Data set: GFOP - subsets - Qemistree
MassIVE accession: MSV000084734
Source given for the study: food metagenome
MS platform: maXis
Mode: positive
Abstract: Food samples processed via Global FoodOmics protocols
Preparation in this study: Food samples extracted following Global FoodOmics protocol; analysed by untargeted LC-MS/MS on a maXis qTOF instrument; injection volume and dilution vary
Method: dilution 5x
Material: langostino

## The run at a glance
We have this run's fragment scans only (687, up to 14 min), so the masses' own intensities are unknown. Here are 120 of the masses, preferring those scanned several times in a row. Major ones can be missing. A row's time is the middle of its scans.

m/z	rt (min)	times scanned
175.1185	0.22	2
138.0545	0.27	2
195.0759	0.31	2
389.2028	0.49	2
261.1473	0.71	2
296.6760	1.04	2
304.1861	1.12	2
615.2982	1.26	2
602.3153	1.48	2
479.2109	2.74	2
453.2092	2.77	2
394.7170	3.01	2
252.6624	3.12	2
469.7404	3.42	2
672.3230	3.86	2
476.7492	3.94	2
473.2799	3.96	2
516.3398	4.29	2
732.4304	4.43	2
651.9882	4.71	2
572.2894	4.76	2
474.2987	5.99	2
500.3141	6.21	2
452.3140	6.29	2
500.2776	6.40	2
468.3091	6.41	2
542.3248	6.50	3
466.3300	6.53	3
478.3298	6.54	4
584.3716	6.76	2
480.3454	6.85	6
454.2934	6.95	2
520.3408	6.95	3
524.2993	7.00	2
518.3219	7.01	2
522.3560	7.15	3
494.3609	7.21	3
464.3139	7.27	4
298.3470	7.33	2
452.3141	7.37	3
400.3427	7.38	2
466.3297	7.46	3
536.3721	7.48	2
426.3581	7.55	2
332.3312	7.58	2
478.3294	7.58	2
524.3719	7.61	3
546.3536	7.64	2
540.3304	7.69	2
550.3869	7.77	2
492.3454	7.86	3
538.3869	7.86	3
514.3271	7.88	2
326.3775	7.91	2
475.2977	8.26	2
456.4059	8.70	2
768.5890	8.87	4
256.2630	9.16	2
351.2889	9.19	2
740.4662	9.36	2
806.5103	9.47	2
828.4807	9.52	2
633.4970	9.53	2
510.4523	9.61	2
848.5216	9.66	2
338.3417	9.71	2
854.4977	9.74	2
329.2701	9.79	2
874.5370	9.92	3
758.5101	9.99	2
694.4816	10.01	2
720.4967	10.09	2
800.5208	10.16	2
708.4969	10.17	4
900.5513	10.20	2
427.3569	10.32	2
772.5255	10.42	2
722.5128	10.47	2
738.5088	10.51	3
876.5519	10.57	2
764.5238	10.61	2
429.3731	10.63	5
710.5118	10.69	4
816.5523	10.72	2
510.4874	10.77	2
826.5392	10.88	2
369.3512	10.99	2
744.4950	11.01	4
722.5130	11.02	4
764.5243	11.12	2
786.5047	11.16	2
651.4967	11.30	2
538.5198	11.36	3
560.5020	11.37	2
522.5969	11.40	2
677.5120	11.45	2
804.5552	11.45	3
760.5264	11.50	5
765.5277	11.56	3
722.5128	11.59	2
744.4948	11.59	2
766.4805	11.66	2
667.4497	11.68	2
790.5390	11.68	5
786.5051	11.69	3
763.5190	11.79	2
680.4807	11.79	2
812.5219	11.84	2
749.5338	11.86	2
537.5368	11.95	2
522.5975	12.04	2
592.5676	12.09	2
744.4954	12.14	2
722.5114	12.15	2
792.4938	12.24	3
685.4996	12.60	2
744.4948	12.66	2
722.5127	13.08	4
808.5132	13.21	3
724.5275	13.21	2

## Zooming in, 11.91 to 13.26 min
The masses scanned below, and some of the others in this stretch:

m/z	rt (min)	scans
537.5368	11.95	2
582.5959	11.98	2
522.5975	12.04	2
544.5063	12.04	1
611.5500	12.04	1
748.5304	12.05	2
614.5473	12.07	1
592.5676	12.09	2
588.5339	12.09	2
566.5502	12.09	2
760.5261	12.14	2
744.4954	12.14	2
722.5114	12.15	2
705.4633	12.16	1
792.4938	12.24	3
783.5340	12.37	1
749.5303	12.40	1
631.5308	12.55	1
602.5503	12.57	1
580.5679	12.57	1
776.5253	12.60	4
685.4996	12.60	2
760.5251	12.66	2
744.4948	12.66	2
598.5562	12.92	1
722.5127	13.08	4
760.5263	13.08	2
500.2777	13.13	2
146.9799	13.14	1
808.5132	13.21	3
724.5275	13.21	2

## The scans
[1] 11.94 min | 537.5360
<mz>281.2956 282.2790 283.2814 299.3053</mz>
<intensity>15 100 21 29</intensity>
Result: Tentatively N-[2-(hexadecanoylamino)ethyl]hexadecanamide, CCCCCCCCCCCCCCCC(=O)NCCNC(=O)CCCCCCCCCCCCCCC or a related isomer (C34H68N2O2, [M+H]+). Likely class: Fatty Acyls.
Assigned peaks: 281.2956: C18H37N2+; 282.2790: C18H36NO+; 299.3053: C18H39N2O+

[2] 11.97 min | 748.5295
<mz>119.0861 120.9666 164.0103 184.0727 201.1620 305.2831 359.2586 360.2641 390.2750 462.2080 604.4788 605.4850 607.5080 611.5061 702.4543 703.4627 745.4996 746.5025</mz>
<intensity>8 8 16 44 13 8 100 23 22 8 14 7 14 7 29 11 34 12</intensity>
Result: Ion formula C43H75NO7P+; adduct and structure open. Likely class: Glycerophospholipids.
Assigned peaks: 119.0861: C9H11+; 164.0103: C4H7NO4P+; 305.2831: C21H37O+; 359.2586: C23H35O3+; 390.2750: C20H41NO4P+; 607.5080: C41H67O3+ (loss of C2H8NO4P); 611.5061: C40H67O4+ (loss of C3H8NO3P)

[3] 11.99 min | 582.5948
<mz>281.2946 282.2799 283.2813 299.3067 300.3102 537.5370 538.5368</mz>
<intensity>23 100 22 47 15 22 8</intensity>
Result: [M+NH4]+ of C36H72N2O2; probably N-[2-(hexadecanoylamino)ethyl]octadecanamide, CCCCCCCCCCCCCCCCCC(=O)NCCNC(=O)CCCCCCCCCCCCCCC or a near isomer.
Assigned peaks: 281.2946: C18H37N2+; 282.2799: C18H36NO+; 299.3067: C18H39N2O+; 537.5370: C34H69N2O2+ (loss of C2H7N)

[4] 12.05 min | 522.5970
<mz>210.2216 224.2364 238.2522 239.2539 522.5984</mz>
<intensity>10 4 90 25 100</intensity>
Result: Ion formula C36H76N+; adduct and structure open.

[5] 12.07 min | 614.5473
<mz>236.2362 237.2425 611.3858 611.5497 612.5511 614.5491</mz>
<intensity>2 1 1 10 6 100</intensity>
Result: Ion formula C38H73NNaO3+; adduct and structure open. Another ion of the same compound would help confirm this.

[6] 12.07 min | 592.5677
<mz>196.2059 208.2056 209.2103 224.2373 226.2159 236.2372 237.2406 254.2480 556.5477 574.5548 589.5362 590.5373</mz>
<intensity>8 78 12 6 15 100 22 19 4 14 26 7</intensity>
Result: Tentatively the lipid Cer 38:2;O2 (C38H73NO3, [M+H]+).
Assigned peaks: 196.2059: C13H26N+; 208.2056: C14H26N+; 224.2373: C15H30N+; 226.2159: C14H28NO+; 236.2372: C16H30N+; 254.2480: C16H32NO+; 556.5477: C38H70NO+ (loss of 2 H2O); 574.5548: C38H72NO2+ (loss of H2O)

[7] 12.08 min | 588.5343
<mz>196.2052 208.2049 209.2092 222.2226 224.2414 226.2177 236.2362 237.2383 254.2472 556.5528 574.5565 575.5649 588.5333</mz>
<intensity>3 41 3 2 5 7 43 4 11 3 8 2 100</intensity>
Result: Ion formula probably C38H70NO3+. A better scan would help confirm this.
Candidates for C38H69NO3 [M+H]+, with the chance of each: CCCCCC=CCC=CCCCCCCCC(=O)NCCOC(=O)CCCCCCCC=CCCCCCCCC (in silico): 14%; none of these: 86%
Assigned peaks: 196.2052: C13H26N+; 208.2049: C14H26N+; 222.2226: C15H28N+; 236.2362: C16H30N+; 254.2472: C16H32NO+; 588.5333: C38H70NO3+ (precursor)

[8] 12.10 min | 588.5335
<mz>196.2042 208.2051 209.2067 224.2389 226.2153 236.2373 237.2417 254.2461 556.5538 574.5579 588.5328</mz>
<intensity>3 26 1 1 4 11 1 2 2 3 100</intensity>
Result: Ranked ion formulas (unconfirmed): C38H70NO3+ 0.30.

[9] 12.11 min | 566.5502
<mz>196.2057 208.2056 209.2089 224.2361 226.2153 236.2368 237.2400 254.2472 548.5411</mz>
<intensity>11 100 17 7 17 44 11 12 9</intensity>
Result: C36H72NO3+; most likely C36H71NO3 as [M+H]+. No structure assigned. Likely class: Sphingolipids.
Assigned peaks: 196.2057: C13H26N+; 208.2056: C14H26N+; 224.2361: C15H30N+; 236.2368: C16H30N+; 254.2472: C16H32NO+; 548.5411: C36H70NO2+ (loss of H2O)

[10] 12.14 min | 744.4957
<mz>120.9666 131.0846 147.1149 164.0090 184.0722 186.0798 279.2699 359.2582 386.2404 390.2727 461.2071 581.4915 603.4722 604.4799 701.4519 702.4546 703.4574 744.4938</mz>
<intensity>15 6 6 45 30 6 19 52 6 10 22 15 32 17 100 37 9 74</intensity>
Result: Ion formula probably C41H72NNaO7P+. Likely class: Glycerophospholipids.
Assigned peaks: 131.0846: C10H11+; 164.0090: C2H8NNaO4P+; 359.2582: C23H35O3+; 390.2727: C18H42NNaO4P+; 461.2071: C23H35NaO6P+; 604.4799: C35H68NNaO3P+ (loss of C6H4O4); 701.4519: C39H67NaO7P+ (loss of C2H5N); 744.4938: C41H72NNaO7P+ (precursor)

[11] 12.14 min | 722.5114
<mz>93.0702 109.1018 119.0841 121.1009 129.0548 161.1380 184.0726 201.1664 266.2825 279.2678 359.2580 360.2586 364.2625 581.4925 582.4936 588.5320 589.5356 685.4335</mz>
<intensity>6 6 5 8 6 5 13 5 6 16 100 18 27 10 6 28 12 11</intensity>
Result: Ion formula C41H73NO7P+; adduct and structure open. Likely class: Glycerophospholipids. A better scan would help confirm this.
Assigned peaks: 93.0702: C7H9+; 109.1018: C8H13+; 121.1009: C9H13+; 129.0548: C6H9O3+; 279.2678: C19H35O+; 359.2580: C23H35O3+; 581.4925: C39H65O3+ (loss of C2H8NO4P)

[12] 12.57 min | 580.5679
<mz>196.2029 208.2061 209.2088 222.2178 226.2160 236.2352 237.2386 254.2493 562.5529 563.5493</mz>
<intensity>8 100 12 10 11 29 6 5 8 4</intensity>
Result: Ranked ion formulas (unconfirmed): C37H74NO3+ 0.59. If right, neutral C37H73NO3, [M+H]+. If C37H74NO3+: peaks explained: 562.5529 C37H72NO2+, 226.2160 C14H28NO+, 208.2061 C14H26N+.

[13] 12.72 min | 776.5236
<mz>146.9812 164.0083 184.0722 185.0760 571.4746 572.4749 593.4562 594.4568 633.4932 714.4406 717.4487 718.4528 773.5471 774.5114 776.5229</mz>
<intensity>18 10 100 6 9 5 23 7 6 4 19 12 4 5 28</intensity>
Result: Ion formula probably C42H76NNaO8P+. Likely class: Glycerophospholipids.
Assigned peaks: 146.9812: C2H5NaO4P+; 164.0083: C2H8NNaO4P+; 572.4749: C31H68NNaO4P+; 717.4487: C39H67NaO8P+ (loss of C3H9N); 718.4528: C39H68NaO8P+•; 776.5229: C42H76NNaO8P+ (precursor)

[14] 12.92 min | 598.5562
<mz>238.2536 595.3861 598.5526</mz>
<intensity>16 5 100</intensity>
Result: Ion formula probably C40H72NO2+. Another ion of the same compound would help confirm this.
Assigned peaks: 238.2536: C16H32N+; 598.5526: C40H72NO2+ (precursor)

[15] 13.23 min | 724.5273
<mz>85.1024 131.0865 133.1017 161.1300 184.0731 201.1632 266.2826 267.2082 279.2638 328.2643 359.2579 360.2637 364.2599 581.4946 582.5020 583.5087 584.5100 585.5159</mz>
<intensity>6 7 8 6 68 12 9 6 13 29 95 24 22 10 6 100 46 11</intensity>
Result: Ion formula C41H75NO7P+; adduct and structure open. Likely class: Glycerophospholipids. A better scan would help confirm this.
Assigned peaks: 133.1017: C10H13+; 201.1632: C15H21+; 267.2082: C13H32O3P+; 328.2643: C22H34NO+; 359.2579: C23H35O3+; 364.2599: C18H39NO4P+; 581.4946: C39H65O3+; 582.5020: C35H69NO3P+ (loss of C6H6O4); 583.5087: C39H67O3+ (loss of C2H8NO4P)

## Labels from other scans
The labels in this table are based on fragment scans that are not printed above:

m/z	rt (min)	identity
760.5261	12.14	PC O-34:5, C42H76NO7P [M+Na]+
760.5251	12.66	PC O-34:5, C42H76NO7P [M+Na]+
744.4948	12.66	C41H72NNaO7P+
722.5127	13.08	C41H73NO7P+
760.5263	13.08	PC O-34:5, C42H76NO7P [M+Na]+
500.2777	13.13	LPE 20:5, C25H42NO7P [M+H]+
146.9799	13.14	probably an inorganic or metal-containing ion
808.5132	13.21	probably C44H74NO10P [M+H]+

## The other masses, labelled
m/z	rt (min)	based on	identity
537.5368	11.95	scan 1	tentatively N-[2-(hexadecanoylamino)ethyl]hexadecanamide or an isomer, C34H68N2O2 [M+H]+, usually a lab contaminant
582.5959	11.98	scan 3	likely N-[2-(hexadecanoylamino)ethyl]octadecanamide or an isomer, C36H72N2O2 [M+NH4]+, usually a lab contaminant
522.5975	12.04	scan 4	probably C36H76N+
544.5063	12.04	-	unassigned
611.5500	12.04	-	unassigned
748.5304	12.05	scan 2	C43H75NO7P+
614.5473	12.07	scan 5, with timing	probably [M+Na]+ of the molecule that gives 592.5676 (tentatively Cer 38:2;O2)
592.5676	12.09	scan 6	tentatively Cer 38:2;O2, C38H73NO3 [M+H]+
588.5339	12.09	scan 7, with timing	tentatively C38H70NO3+, though it may just be [M+Na]+ of the molecule that gives 566.5502 (C36H71NO3)
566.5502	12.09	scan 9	probably C36H71NO3 [M+H]+
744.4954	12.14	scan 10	tentatively C41H72NNaO7P+
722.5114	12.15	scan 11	probably C41H73NO7P+
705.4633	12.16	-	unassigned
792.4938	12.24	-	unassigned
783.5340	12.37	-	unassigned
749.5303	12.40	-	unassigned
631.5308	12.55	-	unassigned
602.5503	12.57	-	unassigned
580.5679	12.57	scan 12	unassigned
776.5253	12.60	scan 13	tentatively C42H76NNaO8P+
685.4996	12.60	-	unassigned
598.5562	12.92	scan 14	tentatively C40H72NO2+
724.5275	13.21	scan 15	probably C41H75NO7P+

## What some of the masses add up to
- At 12.09 min, 2 masses probably come from one molecule, tentatively Cer 38:2;O2 (C38H73NO3): 592.5676 [M+H]+ and 614.5473 [M+Na]+.